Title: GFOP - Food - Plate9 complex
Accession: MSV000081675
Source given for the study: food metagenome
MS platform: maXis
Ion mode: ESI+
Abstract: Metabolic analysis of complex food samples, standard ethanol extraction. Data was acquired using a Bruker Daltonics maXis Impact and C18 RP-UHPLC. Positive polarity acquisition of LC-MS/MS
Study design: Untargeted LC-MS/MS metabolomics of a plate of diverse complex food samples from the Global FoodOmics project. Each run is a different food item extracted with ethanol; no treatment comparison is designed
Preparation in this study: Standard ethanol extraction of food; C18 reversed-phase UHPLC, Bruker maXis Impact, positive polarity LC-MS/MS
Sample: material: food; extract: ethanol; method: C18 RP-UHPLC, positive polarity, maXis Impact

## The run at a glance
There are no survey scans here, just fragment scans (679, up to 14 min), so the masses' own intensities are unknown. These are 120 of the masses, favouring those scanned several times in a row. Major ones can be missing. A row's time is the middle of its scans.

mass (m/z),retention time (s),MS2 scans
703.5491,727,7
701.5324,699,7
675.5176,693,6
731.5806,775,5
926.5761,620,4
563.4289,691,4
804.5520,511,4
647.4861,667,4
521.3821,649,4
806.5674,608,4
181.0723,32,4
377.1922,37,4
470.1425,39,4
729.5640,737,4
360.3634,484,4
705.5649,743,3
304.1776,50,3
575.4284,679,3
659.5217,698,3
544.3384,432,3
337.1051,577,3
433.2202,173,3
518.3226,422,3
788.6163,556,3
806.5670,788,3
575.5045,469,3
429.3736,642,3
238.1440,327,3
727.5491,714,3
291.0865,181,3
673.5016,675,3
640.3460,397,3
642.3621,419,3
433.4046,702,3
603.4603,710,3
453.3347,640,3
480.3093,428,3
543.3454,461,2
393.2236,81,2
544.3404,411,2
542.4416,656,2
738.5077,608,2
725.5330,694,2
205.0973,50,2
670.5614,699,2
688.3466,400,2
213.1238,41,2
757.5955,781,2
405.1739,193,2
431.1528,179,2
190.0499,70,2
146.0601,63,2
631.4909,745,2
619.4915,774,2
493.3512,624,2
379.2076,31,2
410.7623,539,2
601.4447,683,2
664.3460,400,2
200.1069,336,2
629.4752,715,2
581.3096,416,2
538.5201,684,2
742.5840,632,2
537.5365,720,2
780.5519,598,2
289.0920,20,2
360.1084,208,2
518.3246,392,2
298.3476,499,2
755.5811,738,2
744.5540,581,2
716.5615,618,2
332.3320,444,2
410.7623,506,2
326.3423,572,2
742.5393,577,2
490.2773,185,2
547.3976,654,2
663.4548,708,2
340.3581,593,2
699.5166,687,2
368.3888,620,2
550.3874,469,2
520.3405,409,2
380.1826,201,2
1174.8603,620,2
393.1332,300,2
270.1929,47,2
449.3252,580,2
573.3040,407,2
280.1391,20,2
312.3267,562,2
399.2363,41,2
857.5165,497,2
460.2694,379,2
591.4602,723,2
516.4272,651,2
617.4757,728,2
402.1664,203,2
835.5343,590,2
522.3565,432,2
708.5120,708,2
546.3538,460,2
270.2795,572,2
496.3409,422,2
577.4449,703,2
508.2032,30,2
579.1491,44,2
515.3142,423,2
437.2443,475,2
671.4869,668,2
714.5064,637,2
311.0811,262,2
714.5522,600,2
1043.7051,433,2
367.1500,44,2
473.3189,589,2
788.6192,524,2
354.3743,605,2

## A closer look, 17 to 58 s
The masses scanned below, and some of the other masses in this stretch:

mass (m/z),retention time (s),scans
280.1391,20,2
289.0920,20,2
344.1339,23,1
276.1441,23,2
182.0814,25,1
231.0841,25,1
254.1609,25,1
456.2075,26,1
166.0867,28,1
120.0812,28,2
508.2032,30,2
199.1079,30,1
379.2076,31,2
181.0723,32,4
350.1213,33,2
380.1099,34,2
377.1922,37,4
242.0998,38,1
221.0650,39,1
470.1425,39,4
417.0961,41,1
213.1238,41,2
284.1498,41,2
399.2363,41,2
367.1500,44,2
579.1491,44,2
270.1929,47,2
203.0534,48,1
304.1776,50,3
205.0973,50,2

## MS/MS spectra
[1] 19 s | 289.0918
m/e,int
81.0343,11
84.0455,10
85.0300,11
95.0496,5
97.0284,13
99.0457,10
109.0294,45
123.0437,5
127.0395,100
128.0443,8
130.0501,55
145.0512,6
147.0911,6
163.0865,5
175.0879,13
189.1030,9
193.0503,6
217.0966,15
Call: Composition C12H17O8+; not identified further. Confidence 1.00.
Peaks: 81.0343 C5H5O+; 95.0496 C6H7O+ loss of C6H10O7; 97.0284 C5H5O2+ loss of C7H12O6; 109.0294 C6H5O2+ loss of C6H12O6; 123.0437 C7H7O2+ loss of C5H10O6; 127.0395 C6H7O3+ loss of C6H10O5; 193.0503 C10H9O4+

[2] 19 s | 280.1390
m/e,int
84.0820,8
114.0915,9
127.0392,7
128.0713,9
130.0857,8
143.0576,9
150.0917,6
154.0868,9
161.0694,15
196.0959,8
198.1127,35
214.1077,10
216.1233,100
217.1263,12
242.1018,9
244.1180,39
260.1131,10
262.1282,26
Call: C11H22NO7+; most likely C11H21NO7 as [M+H]+. No structure assigned. Confidence 0.98. Class: Carboxylic acids and derivatives.
Structure candidates for C11H21NO7 [M+H]+, most likely first: CC(C)C(NCC(=O)C(O)C(O)C(O)CO)C(=O)O: 0.22; N-(1-Deoxy-1-fructosyl)valine, CC(C)C(NCC1(O)OC(CO)C(O)C1O)C(=O)O: 0.20; N-(1-deoxy-fructopyranos-1-yl)-valine betaine, CC(C)C(NCC1(O)OCC(O)C(O)C1O)C(=O)O: 0.19; CC(C)C(NC(C=O)C(O)C(O)C(O)CO)C(=O)O: 0.08; other: 0.31
Peaks: 84.0820 C5H10N+ loss of C6H12O7; 114.0915 C6H12NO+ loss of C5H10O6; 127.0392 C6H7O3+; 128.0713 C6H10NO2+ loss of C5H12O5; 130.0857 C6H12NO2+ loss of C5H10O5; 150.0917 C9H12NO+; 154.0868 C8H12NO2+; 198.1127 C10H16NO3+; 214.1077 C10H16NO4+; 216.1233 C10H18NO4+ loss of CH2O2 + H2O; 244.1180 C11H18NO5+ loss of 2 H2O; 262.1282 C11H20NO6+ loss of H2O

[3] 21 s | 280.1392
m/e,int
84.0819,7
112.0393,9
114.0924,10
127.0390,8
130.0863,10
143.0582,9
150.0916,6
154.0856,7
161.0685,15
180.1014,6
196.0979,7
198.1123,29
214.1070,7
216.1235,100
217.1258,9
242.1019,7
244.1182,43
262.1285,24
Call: C11H22NO7+; most likely C11H21NO7 as [M+H]+. No structure assigned. Confidence 0.99. Class: Carboxylic acids and derivatives.
Structure candidates for C11H21NO7 [M+H]+, most likely first: CC(C)C(NCC(=O)C(O)C(O)C(O)CO)C(=O)O: 0.22; N-(1-Deoxy-1-fructosyl)valine, CC(C)C(NCC1(O)OC(CO)C(O)C1O)C(=O)O: 0.20; N-(1-deoxy-fructopyranos-1-yl)-valine betaine, CC(C)C(NCC1(O)OCC(O)C(O)C1O)C(=O)O: 0.19; CC(C)C(NC(C=O)C(O)C(O)C(O)CO)C(=O)O: 0.08; other: 0.31
Peaks: 84.0819 C5H10N+ loss of C6H12O7; 112.0393 C5H6NO2+; 114.0924 C6H12NO+ loss of C5H10O6; 127.0390 C6H7O3+; 130.0863 C6H12NO2+ loss of C5H10O5; 150.0916 C9H12NO+; 180.1014 C10H14NO2+; 196.0979 C10H14NO3+; 198.1123 C10H16NO3+; 214.1070 C10H16NO4+; 216.1235 C10H18NO4+ loss of CH2O2 + H2O; 244.1182 C11H18NO5+ loss of 2 H2O; 262.1285 C11H20NO6+ loss of H2O

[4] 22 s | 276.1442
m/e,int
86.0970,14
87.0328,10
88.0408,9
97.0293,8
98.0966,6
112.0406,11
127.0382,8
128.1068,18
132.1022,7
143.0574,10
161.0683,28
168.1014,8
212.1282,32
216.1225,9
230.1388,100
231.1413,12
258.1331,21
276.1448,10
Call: Composition C12H22NO6+; not identified further. Confidence 1.00.
Structure candidates for C12H23NO7 [M+H-H2O]+, most likely first: CC(C)CC(NCC(=O)C(O)C(O)C(O)CO)C(=O)O: 0.18; CC(C)CC(NC(C=O)C(O)C(O)C(O)CO)C(=O)O: 0.16; other: 0.66
Peaks: 86.0970 C5H12N+ loss of C7H10O6; 97.0293 C5H5O2+ loss of C7H17NO4; 98.0966 C6H12N+ loss of C6H10O6; 112.0406 C5H6NO2+ loss of C7H16O4; 128.1068 C7H14NO+ loss of C5H8O5; 132.1022 C6H14NO2+ loss of C6H8O4; 168.1014 C9H14NO2+ loss of C3H8O4; 212.1282 C11H18NO3+ loss of CH2O2 + H2O; 230.1388 C11H20NO4+ loss of CH2O2; 276.1448 C12H22NO6+ precursor

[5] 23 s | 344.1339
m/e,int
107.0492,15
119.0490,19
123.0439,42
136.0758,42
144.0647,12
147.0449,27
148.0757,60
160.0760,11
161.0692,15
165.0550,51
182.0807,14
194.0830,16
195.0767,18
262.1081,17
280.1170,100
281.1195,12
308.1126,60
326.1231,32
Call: Likely N-Fructosyl tyrosine, O=C(O)C(Cc1ccc(O)cc1)NCC1(O)OC(CO)C(O)C1O or a close isomer (C15H21NO8, [M+H]+). Confidence 0.81. Class: Carboxylic acids and derivatives.
Structure candidates for C15H21NO8 [M+H]+, most likely first: N-(1-deoxy-fructopyranos-1-yl)-tyrosine betaine, O=C(O)C(Cc1ccc(O)cc1)NCC1(O)OCC(O)C(O)C1O: 0.16; N-Fructosyl tyrosine, O=C(O)C(Cc1ccc(O)cc1)NCC1(O)OC(CO)C(O)C1O: 0.16; O=C(O)C(Cc1ccc(O)cc1)NCC(=O)C(O)C(O)C(O)CO: 0.04; other: 0.64
Peaks: 107.0492 C7H7O+; 119.0490 C8H7O+; 123.0439 C7H7O2+; 136.0758 C8H10NO+; 147.0449 C9H7O2+ loss of C6H15NO6; 148.0757 C9H10NO+ loss of C6H12O7; 160.0760 C10H10NO+ loss of C5H12O7; 165.0550 C9H9O3+ loss of C6H13NO5; 182.0807 C9H12NO3+ loss of C6H10O5; 262.1081 C14H16NO4+; 308.1126 C15H18NO6+ loss of 2 H2O; 326.1231 C15H20NO7+ loss of H2O

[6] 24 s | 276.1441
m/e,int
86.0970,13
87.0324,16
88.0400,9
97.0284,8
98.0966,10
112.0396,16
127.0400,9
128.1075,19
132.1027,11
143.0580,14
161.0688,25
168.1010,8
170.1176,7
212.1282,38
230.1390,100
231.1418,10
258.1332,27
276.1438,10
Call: Composition C12H22NO6+; not identified further. Confidence 1.00. Class: Carboxylic acids and derivatives.
Peaks: 86.0970 C5H12N+ loss of C7H10O6; 88.0400 C3H6NO2+ loss of C9H16O4; 97.0284 C5H5O2+ loss of C7H17NO4; 98.0966 C6H12N+ loss of C6H10O6; 112.0396 C5H6NO2+ loss of C7H16O4; 127.0400 C6H7O3+ loss of C6H15NO3; 128.1075 C7H14NO+ loss of C5H8O5; 132.1027 C6H14NO2+ loss of C6H8O4; 170.1176 C9H16NO2+ loss of C3H6O4; 212.1282 C11H18NO3+ loss of CH2O2 + H2O; 230.1390 C11H20NO4+ loss of CH2O2; 258.1332 C12H20NO5+ loss of H2O; 276.1438 C12H22NO6+ precursor

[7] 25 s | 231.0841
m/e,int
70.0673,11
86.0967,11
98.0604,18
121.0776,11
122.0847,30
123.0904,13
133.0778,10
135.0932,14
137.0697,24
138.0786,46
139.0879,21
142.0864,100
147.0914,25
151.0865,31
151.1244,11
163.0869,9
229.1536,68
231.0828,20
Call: Small ions: 98.0604 C5H8NO+. No formula scored well. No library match.

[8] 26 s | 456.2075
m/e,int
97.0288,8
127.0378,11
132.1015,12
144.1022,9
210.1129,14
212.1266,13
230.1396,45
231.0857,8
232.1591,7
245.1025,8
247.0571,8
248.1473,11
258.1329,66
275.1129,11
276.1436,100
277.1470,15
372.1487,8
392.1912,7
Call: C18H34NO12+; most likely C18H33NO12 as [M+H]+. No structure assigned.

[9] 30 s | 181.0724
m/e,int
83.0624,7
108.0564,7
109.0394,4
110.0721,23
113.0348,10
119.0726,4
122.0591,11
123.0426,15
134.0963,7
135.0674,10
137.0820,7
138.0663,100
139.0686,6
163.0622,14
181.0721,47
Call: [M+H]+, C7H8N4O2, Cn1cnc2c1c(=O)[nH]c(=O)n2C, Theobromine [level 2]. Belongs to Organoheterocyclic compounds / Imidazopyrimidines.
Peaks: 108.0564 C5H6N3+ loss of C2H3NO2; 109.0394 C5H5N2O+ loss of C2H4N2O; 110.0721 C5H8N3+ loss of C2HNO2; 113.0348 C4H5N2O2+ loss of C3H4N2; 122.0591 C5H6N4+•; 123.0426 C5H5N3O+•; 135.0674 C6H7N4+ loss of CH2O2; 137.0820 C6H9N4+ loss of CO2; 138.0663 C6H8N3O+ loss of HNCO; 163.0622 C7H7N4O+ loss of H2O; 181.0721 C7H9N4O2+ precursor

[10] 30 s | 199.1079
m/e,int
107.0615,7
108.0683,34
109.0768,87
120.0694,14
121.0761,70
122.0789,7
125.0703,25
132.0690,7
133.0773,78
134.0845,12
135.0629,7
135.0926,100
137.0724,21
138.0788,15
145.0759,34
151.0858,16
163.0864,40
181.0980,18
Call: C9H15N2O3+; most likely C9H14N2O3 as [M+H]+. No structure assigned. Confidence 0.99. Class: Diazines.
Structure candidates for C9H14N2O3 [M+H]+, most likely first: 2-Methyl-3-(2',3',4'-trihydroxybutyl)pyrazine, Cc1nccnc1CC(O)C(O)CO: 0.36; 4-(6-methylpyrazin-2-yl)butane-1,2,3-triol, Cc1cncc(CC(O)C(O)CO)n1: 0.17; other: 0.47
Peaks: 107.0615 C6H7N2+ loss of C3H8O3; 108.0683 C6H8N2+•; 109.0768 C6H9N2+ loss of C3H6O3; 120.0694 C7H8N2+•; 121.0761 C7H9N2+ loss of C2H6O3; 133.0773 C8H9N2+; 134.0845 C8H10N2+•; 135.0926 C8H11N2+ loss of CH2O2 + H2O; 138.0788 C7H10N2O+•; 145.0759 C9H9N2+ loss of 3 H2O; 163.0864 C9H11N2O+ loss of 2 H2O; 181.0980 C9H13N2O2+ loss of H2O

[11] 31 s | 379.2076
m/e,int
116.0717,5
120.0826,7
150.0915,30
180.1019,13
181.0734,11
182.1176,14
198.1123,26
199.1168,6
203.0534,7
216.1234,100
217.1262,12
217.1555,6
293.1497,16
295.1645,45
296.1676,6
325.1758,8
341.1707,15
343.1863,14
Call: C16H31N2O8+; most likely C16H30N2O8 as [M+H]+. No structure assigned. Confidence 0.97. Class: Carboxylic acids and derivatives.
Structure candidates for C16H30N2O8 [M+H]+, most likely first: CC(C)C(NC(=O)C(NCC(=O)C(O)C(O)C(O)CO)C(C)C)C(=O)O (in silico): 0.10; CC(C)C(NC(=O)C(NCC1(O)OCC(O)C(O)C1O)C(C)C)C(=O)O (in silico): 0.04; other: 0.86
Peaks: 116.0717 C5H10NO2+; 150.0915 C9H12NO+; 180.1019 C10H14NO2+; 181.0734 C9H11NO3+•; 182.1176 C10H16NO2+ loss of C6H15NO6; 198.1123 C10H16NO3+ loss of C6H15NO5; 216.1234 C10H18NO4+ loss of C6H13NO4; 217.1555 C10H21N2O3+ loss of C6H10O5; 293.1497 C15H21N2O4+; 325.1758 C16H25N2O5+ loss of 3 H2O; 343.1863 C16H27N2O6+ loss of 2 H2O

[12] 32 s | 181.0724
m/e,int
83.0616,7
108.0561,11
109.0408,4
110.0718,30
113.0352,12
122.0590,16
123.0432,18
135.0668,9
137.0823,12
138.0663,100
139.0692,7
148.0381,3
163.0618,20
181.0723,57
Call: [M+H]+, C7H8N4O2, Cn1cnc2c1c(=O)[nH]c(=O)n2C, Theobromine [level 2]. Compound class: Organoheterocyclic compounds > Imidazopyrimidines.
Peaks: 108.0561 C5H6N3+ loss of C2H3NO2; 109.0408 C5H5N2O+ loss of C2H4N2O; 110.0718 C5H8N3+ loss of C2HNO2; 113.0352 C4H5N2O2+ loss of C3H4N2; 122.0590 C5H6N4+•; 123.0432 C5H5N3O+•; 135.0668 C6H7N4+ loss of CH2O2; 137.0823 C6H9N4+ loss of CO2; 138.0663 C6H8N3O+ loss of HNCO; 163.0618 C7H7N4O+ loss of H2O; 181.0723 C7H9N4O2+ precursor

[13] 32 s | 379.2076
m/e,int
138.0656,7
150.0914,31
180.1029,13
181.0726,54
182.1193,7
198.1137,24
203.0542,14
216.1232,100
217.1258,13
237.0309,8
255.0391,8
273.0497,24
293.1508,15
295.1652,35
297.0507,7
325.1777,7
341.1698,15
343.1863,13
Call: C16H31N2O8+; most likely C16H30N2O8 as [M+H]+. No structure assigned. Confidence 0.94. Class: Carboxylic acids and derivatives.
Structure candidates for C16H30N2O8 [M+H]+, most likely first: CC(C)C(NC(=O)C(NCC(=O)C(O)C(O)C(O)CO)C(C)C)C(=O)O (in silico): 0.10; CC(C)C(NC(=O)C(NCC1(O)OCC(O)C(O)C1O)C(C)C)C(=O)O (in silico): 0.04; other: 0.86
Peaks: 150.0914 C9H12NO+; 180.1029 C10H14NO2+; 198.1137 C10H16NO3+ loss of C6H15NO5; 216.1232 C10H18NO4+ loss of C6H13NO4; 293.1508 C15H21N2O4+; 295.1652 C15H23N2O4+; 325.1777 C16H25N2O5+ loss of 3 H2O; 343.1863 C16H27N2O6+ loss of 2 H2O

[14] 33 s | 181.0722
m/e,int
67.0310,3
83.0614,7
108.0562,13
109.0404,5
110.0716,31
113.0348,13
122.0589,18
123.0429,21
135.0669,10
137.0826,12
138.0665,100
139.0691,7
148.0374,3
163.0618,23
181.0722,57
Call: Putatively Theobromine (C7H8N4O2, [M+H]+): c1(=O)[nH]c(=O)n(C)c2ncn(C)c12. Class: Organoheterocyclic compounds / Imidazopyrimidines.
Peaks: 83.0614 C4H7N2+ loss of C3H2N2O2; 108.0562 C5H6N3+ loss of C2H3NO2; 109.0404 C5H5N2O+ loss of C2H4N2O; 110.0716 C5H8N3+ loss of C2HNO2; 113.0348 C4H5N2O2+ loss of C3H4N2; 122.0589 C5H6N4+•; 123.0429 C5H5N3O+•; 135.0669 C6H7N4+ loss of CH2O2; 137.0826 C6H9N4+ loss of CO2; 138.0665 C6H8N3O+ loss of HNCO; 163.0618 C7H7N4O+ loss of H2O; 181.0722 C7H9N4O2+ precursor

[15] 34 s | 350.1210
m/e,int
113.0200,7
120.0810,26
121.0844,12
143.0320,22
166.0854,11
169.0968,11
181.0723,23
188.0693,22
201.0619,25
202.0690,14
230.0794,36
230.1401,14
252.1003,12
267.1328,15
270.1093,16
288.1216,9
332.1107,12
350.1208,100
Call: C15H21NNaO7+; most likely C15H21NO7 as [M+Na]+. No structure assigned. Confidence 0.95. Class: Carboxylic acids and derivatives.
Peaks: 120.0810 C8H10N+; 143.0320 C4H8NaO4+; 188.0693 C9H11NNaO2+ loss of C6H10O5; 202.0690 C6H13NNaO5+ loss of C9H8O2; 230.0794 C11H13NNaO3+ loss of C4H8O4; 230.1401 C11H20NO4+ loss of C4HNaO3; 288.1216 C14H19NNaO4+ loss of CH2O3; 332.1107 C15H19NNaO6+ loss of H2O; 350.1208 C15H21NNaO7+ precursor

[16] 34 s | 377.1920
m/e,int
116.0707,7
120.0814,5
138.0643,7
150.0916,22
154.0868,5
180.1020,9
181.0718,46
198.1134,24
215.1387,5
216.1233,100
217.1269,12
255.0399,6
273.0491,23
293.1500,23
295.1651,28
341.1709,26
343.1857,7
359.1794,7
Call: C16H29N2O8+; most likely C16H28N2O8 as [M+H]+. No structure assigned. Confidence 0.96. Class: Carboxylic acids and derivatives.
Structure candidates for C16H28N2O8 [M+H]+, most likely first: CC(C)C(NCC(=O)C(O)C(O)C(O)CO)C(=O)N1CCCC1C(=O)O (in silico): 0.17; other: 0.83
Peaks: 116.0707 C5H10NO2+; 120.0814 C8H10N+; 150.0916 C9H12NO+; 154.0868 C8H12NO2+; 180.1020 C10H14NO2+ loss of C6H15NO6; 181.0718 C6H13O6+ loss of C10H16N2O2; 198.1134 C10H16NO3+ loss of C6H13NO5; 215.1387 C10H19N2O3+ loss of C6H10O5; 216.1233 C10H18NO4+ loss of C6H11NO4; 293.1500 C15H21N2O4+; 295.1651 C15H23N2O4+; 341.1709 C16H25N2O6+ loss of 2 H2O

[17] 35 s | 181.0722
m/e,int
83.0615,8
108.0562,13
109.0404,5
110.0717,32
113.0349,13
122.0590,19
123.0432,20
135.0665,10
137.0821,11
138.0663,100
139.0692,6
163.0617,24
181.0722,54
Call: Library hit: Theobromine; C7H8N4O2; [M+H]+; Cn1cnc2c1c(=O)[nH]c(=O)n2C. (Organoheterocyclic compounds / Imidazopyrimidines).
Peaks: 83.0615 C4H7N2+ loss of C3H2N2O2; 108.0562 C5H6N3+ loss of C2H3NO2; 109.0404 C5H5N2O+ loss of C2H4N2O; 110.0717 C5H8N3+ loss of C2HNO2; 113.0349 C4H5N2O2+ loss of C3H4N2; 122.0590 C5H6N4+•; 123.0432 C5H5N3O+•; 135.0665 C6H7N4+ loss of CH2O2; 137.0821 C6H9N4+ loss of CO2; 138.0663 C6H8N3O+ loss of HNCO; 163.0617 C7H7N4O+ loss of H2O; 181.0722 C7H9N4O2+ precursor

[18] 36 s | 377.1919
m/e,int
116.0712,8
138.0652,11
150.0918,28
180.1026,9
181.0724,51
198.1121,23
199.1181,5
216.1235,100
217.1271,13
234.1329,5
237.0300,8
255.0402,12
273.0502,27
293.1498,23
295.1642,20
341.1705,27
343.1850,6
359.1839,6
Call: C16H29N2O8+; most likely C16H28N2O8 as [M+H]+. No structure assigned. Confidence 0.96. Class: Carboxylic acids and derivatives.
Structure candidates for C16H28N2O8 [M+H]+, most likely first: CC(C)C(NCC(=O)C(O)C(O)C(O)CO)C(=O)N1CCCC1C(=O)O (in silico): 0.17; other: 0.83
Peaks: 116.0712 C5H10NO2+; 150.0918 C9H12NO+; 180.1026 C10H14NO2+ loss of C6H15NO6; 198.1121 C10H16NO3+ loss of C6H13NO5; 216.1235 C10H18NO4+ loss of C6H11NO4; 293.1498 C15H21N2O4+; 341.1705 C16H25N2O6+ loss of 2 H2O

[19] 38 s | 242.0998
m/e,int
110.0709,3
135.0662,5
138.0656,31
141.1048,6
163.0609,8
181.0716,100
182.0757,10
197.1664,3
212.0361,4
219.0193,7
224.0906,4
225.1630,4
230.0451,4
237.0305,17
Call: [M+Na]+ of C9H17NO5, probably pantothenic acid, CC(C)(CO)C(O)C(=O)NCCC(=O)O. Confidence 0.86. Class: Organooxygen compounds. Another ion of the same compound would help confirm this.
Peaks: 135.0662 C5H11O4+ loss of C4H6NNaO; 163.0609 C6H11O5+ loss of C3H6NNa

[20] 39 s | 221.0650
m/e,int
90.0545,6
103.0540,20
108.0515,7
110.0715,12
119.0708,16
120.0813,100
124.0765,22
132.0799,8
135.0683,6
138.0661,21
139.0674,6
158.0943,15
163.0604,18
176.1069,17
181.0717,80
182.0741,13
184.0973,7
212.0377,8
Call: Small ions: 138.0661 C6H8N3O+, 119.0708 C5H11O3+, 110.0715 C5H8N3+. No formula scored well. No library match.

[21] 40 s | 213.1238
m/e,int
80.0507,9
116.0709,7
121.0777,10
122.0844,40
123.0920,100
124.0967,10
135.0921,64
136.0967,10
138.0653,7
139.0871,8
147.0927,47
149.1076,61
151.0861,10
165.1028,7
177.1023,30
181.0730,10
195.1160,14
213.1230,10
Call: C10H17N2O3+; most likely C10H16N2O3 as [M+H]+. No structure assigned. Confidence 0.99. Class: Diazines.
Structure candidates for C10H16N2O3 [M+H]+, most likely first: 4-(5,6-dimethylpyrazin-2-yl)butane-1,2,3-triol, Cc1ncc(CC(O)C(O)CO)nc1C: 0.13; Cc1cnc(C)c(CC(O)C(O)CO)n1 (in silico): 0.06; Cc1cnc(CC(O)C(O)CO)c(C)n1 (in silico): 0.03; other: 0.78
Peaks: 80.0507 C5H6N+ loss of C5H11NO3; 116.0709 C5H10NO2+ loss of C5H7NO; 122.0844 C7H10N2+•; 123.0920 C7H11N2+ loss of C3H6O3; 135.0921 C8H11N2+ loss of C2H6O3; 139.0871 C7H11N2O+ loss of C3H6O2; 147.0927 C9H11N2+; 149.1076 C9H13N2+ loss of CH2O2 + H2O; 151.0861 C8H11N2O+ loss of C2H6O2; 165.1028 C9H13N2O+ loss of CH4O2; 177.1023 C10H13N2O+ loss of 2 H2O; 213.1230 C10H17N2O3+ precursor

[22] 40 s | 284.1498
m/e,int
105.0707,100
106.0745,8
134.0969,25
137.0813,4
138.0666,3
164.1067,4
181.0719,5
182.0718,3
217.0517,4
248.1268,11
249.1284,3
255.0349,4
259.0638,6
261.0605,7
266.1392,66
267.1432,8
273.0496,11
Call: C14H22NO5+; most likely C14H21NO5 as [M+H]+. No structure assigned. Confidence 0.96.
Peaks: 105.0707 C8H9+ loss of C6H13NO5; 134.0969 C9H12N+ loss of C5H10O5; 164.1067 C10H14NO+ loss of C4H8O4; 266.1392 C14H20NO4+ loss of H2O

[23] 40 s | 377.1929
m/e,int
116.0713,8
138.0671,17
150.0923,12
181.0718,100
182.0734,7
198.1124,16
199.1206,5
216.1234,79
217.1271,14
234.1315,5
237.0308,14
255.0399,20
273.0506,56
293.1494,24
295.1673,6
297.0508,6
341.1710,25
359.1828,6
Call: C16H29N2O8+; most likely C16H28N2O8 as [M+H]+. No structure assigned. Confidence 0.95. Class: Carboxylic acids and derivatives.
Structure candidates for C16H28N2O8 [M+H]+, most likely first: CC(C)C(NCC(=O)C(O)C(O)C(O)CO)C(=O)N1CCCC1C(=O)O (in silico): 0.17; other: 0.83
Peaks: 116.0713 C5H10NO2+; 138.0671 C8H10O2+•; 150.0923 C9H12NO+; 181.0718 C6H13O6+ loss of C10H16N2O2; 198.1124 C10H16NO3+ loss of C6H13NO5; 216.1234 C10H18NO4+ loss of C6H11NO4; 293.1494 C15H21N2O4+; 341.1710 C16H25N2O6+ loss of 2 H2O; 359.1828 C16H27N2O7+ loss of H2O

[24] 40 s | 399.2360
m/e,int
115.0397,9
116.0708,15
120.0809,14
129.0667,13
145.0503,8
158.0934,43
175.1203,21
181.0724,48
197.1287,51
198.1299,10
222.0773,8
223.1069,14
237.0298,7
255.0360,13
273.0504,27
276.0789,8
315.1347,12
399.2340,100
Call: C17H31N6O5+; most likely C17H30N6O5 as [M+H]+. No structure assigned. Confidence 0.95.
Structure candidates for C17H30N6O5 [M+H]+, most likely first: CC(C)CC(NC(=O)C1CCC(=O)N1)C(=O)NC(CCCN=C(N)N)C(=O)O: 0.15; Pyroglutamylisoleucylarginine, CCC(C)C(NC(=O)C1CCC(=O)N1)C(=O)NC(CCCN=C(N)N)C(=O)O: 0.07; other: 0.78
Peaks: 115.0397 C5H7O3+; 116.0708 C5H10NO2+; 120.0809 C8H10N+; 129.0667 C5H9N2O2+; 158.0934 C6H12N3O2+; 175.1203 C6H15N4O2+; 181.0724 C7H9N4O2+; 197.1287 C10H17N2O2+; 222.0773 C11H12NO4+ loss of C6H19N5O; 223.1069 C9H13N5O2+•; 399.2340 C17H31N6O5+ precursor

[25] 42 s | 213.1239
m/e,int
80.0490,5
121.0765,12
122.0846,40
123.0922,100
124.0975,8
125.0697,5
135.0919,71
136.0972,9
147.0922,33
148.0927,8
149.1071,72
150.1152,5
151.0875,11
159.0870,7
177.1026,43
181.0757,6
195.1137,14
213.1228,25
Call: C10H17N2O3+; most likely C10H16N2O3 as [M+H]+. No structure assigned. Confidence 0.99. Class: Diazines.
Structure candidates for C10H16N2O3 [M+H]+, most likely first: 4-(5,6-dimethylpyrazin-2-yl)butane-1,2,3-triol, Cc1ncc(CC(O)C(O)CO)nc1C: 0.13; Cc1cnc(C)c(CC(O)C(O)CO)n1 (in silico): 0.06; Cc1cnc(CC(O)C(O)CO)c(C)n1 (in silico): 0.03; other: 0.78
Peaks: 80.0490 C5H6N+ loss of C5H11NO3; 121.0765 C7H9N2+ loss of C3H8O3; 122.0846 C7H10N2+•; 123.0922 C7H11N2+ loss of C3H6O3; 135.0919 C8H11N2+ loss of C2H6O3; 147.0922 C9H11N2+; 149.1071 C9H13N2+ loss of CH2O2 + H2O; 151.0875 C8H11N2O+ loss of C2H6O2; 177.1026 C10H13N2O+ loss of 2 H2O; 195.1137 C10H15N2O2+ loss of H2O; 213.1228 C10H17N2O3+ precursor

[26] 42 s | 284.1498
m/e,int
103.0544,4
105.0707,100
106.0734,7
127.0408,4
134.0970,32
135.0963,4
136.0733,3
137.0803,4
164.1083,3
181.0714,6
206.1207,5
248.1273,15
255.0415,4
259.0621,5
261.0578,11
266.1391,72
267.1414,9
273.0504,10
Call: Losses from the precursor: H2O to 266.1391. Ranked ion formulas (unconfirmed): C14H22NO5+ 0.95. If right, neutral C14H21NO5, [M+H]+. Assuming C14H22NO5+: fragment formulas: 266.1391 C14H20NO4+, 134.0970 C9H12N+, 105.0707 C8H9+. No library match.

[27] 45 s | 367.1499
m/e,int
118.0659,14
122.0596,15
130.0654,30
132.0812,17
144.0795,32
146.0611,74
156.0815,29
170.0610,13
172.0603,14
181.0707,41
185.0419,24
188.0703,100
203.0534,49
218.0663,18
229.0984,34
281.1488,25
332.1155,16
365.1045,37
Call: [M+H]+ of C17H22N2O7; best candidate, uncertain: 1-beta-D-Glucopyranosyl-L-tryptophan, NC(Cc1cn(C2OC(CO)C(O)C(O)C2O)c2ccccc12)C(=O)O. Confidence 0.67. Class: Nucleoside and nucleotide analogues.
Structure candidates for C17H22N2O7 [M+H]+, most likely first: 1-beta-D-Glucopyranosyl-L-tryptophan, NC(Cc1cn(C2OC(CO)C(O)C(O)C2O)c2ccccc12)C(=O)O: 0.67; Tryptophan 2-C-mannoside, NC(Cc1c(C2OC(CO)C(O)C(O)C2O)[nH]c2ccccc12)C(=O)O: 0.09; other: 0.24
Peaks: 118.0659 C8H8N+; 122.0596 C7H8NO+; 130.0654 C9H8N+; 132.0812 C9H10N+; 146.0611 C9H8NO+; 156.0815 C11H10N+; 170.0610 C11H8NO+ loss of C6H15NO6; 172.0603 C7H10NO4+ loss of C10H13NO3; 181.0707 C6H13O6+ loss of C11H10N2O; 188.0703 C11H10NO2+ loss of C6H13NO5; 218.0663 C8H12NO6+ loss of C9H11NO; 229.0984 C13H13N2O2+ loss of C4H10O5

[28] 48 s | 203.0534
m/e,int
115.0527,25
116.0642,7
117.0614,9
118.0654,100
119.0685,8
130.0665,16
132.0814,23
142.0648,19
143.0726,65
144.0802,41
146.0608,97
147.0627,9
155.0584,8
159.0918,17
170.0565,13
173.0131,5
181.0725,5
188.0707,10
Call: Small ions: 170.0565 C6H8N3O3+. No formula scored well. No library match.

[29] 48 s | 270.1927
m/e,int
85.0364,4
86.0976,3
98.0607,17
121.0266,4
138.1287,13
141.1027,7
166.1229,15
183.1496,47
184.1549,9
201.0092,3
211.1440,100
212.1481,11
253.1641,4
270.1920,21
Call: C12H24N5O2+; most likely C12H23N5O2 as [M+H]+. No structure assigned. Confidence 0.96. Class: Carboxylic acids and derivatives.
Structure candidates for C12H23N5O2 [M+H]+, most likely first: cyclo(L-Leu-Arg), CC(C)CC1NC(=O)C(CCCNC(=N)N)NC1=O: 0.44; CCC(C)C1NC(=O)C(CCCNC(=N)N)NC1=O (in silico): 0.07; other: 0.49
Peaks: 98.0607 C5H8NO+ loss of C7H16N4O; 138.1287 C9H16N+ loss of C3H8N4O2; 141.1027 C7H13N2O+ loss of C5H11N3O; 166.1229 C10H16NO+ loss of C2H8N4O; 183.1496 C10H19N2O+ loss of C2H5N3O; 211.1440 C11H19N2O2+ loss of CH5N3; 270.1920 C12H24N5O2+ precursor

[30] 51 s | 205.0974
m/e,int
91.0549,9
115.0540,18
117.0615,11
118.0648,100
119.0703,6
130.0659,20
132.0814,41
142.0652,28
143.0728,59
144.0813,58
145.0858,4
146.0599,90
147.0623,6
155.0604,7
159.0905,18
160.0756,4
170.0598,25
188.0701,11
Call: Putatively Tryptophan (C11H12N2O2, [M+H]+): c12ccccc1c(CC(N)C(=O)O)c[nH]2 No standard was run, so an isomer is possible.
Peaks: 91.0549 C7H7+ loss of C4H6N2O2; 115.0540 C9H7+ loss of C2H6N2O2; 118.0648 C8H8N+ loss of C3H5NO2; 130.0659 C9H8N+ indolylmethyl (quinolinium); 132.0814 C9H10N+ loss of C2H3NO2; 142.0652 C10H8N+ loss of CH5NO2; 143.0728 C10H9N+•; 144.0813 C10H10N+ loss of CH3NO2; 146.0599 C9H8NO+ loss of C2H5NO; 170.0598 C11H8NO+ loss of H2O + NH3; 188.0701 C11H10NO2+ loss of NH3

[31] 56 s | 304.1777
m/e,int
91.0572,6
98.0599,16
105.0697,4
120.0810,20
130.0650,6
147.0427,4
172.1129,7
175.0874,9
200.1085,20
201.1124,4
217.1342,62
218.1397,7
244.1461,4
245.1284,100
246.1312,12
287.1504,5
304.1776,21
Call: Likely N=C(N)NCCCC1NC(=O)C(Cc2ccccc2)NC1=O or a close isomer (C15H21N5O2, [M+H]+). Confidence 0.74. Class: Carboxylic acids and derivatives.
Peaks: 98.0599 C5H8NO+; 105.0697 C8H9+ loss of C7H13N5O2; 120.0810 C8H10N+ loss of C7H12N4O2; 130.0650 C9H8N+ loss of C6H14N4O2; 172.1129 C12H14N+ loss of C3H8N4O2; 175.0874 C10H11N2O+ loss of C5H11N3O; 200.1085 C13H14NO+ loss of C2H8N4O; 217.1342 C13H17N2O+ loss of C2H5N3O; 244.1461 C14H18N3O+ loss of CH4N2O; 245.1284 C14H17N2O2+ loss of CH5N3; 287.1504 C15H19N4O2+ loss of NH3; 304.1776 C15H22N5O2+ precursor

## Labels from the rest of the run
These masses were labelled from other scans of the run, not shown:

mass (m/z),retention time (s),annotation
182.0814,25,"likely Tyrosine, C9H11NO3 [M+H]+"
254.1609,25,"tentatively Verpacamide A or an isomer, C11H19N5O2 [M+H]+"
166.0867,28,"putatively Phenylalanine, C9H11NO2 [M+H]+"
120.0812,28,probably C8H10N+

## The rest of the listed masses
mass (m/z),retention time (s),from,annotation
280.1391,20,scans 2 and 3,probably C11H21NO7 [M+H]+
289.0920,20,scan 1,C12H17O8+
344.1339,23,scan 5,"likely N-Fructosyl tyrosine or an isomer, C15H21NO8 [M+H]+"
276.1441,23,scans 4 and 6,C12H22NO6+
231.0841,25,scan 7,unknown
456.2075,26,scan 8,probably C18H33NO12 [M+H]+
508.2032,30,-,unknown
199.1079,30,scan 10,probably C9H14N2O3 [M+H]+
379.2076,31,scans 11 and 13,probably C16H30N2O8 [M+H]+
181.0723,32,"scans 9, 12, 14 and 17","putatively Theobromine, C7H8N4O2 [M+H]+"
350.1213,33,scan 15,probably C15H21NO7 [M+Na]+
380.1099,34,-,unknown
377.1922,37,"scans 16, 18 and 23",probably C16H28N2O8 [M+H]+
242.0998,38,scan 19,"likely pantothenic acid, C9H17NO5 [M+Na]+"
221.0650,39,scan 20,unknown
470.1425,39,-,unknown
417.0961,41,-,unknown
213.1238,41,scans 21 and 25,probably C10H16N2O3 [M+H]+
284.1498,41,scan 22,probably C14H21NO5 [M+H]+
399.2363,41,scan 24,probably C17H30N6O5 [M+H]+
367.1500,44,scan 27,"tentatively 1-beta-D-Glucopyranosyl-L-tryptophan, C17H22N2O7 [M+H]+"
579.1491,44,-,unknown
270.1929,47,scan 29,probably C12H23N5O2 [M+H]+
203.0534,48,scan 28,unknown
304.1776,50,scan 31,"likely N=C(N)NCCCC1NC(=O)C(Cc2ccccc2)NC1=O or an isomer, C15H21N5O2 [M+H]+"
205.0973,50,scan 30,"putatively Tryptophan, C11H12N2O2 [M+H]+"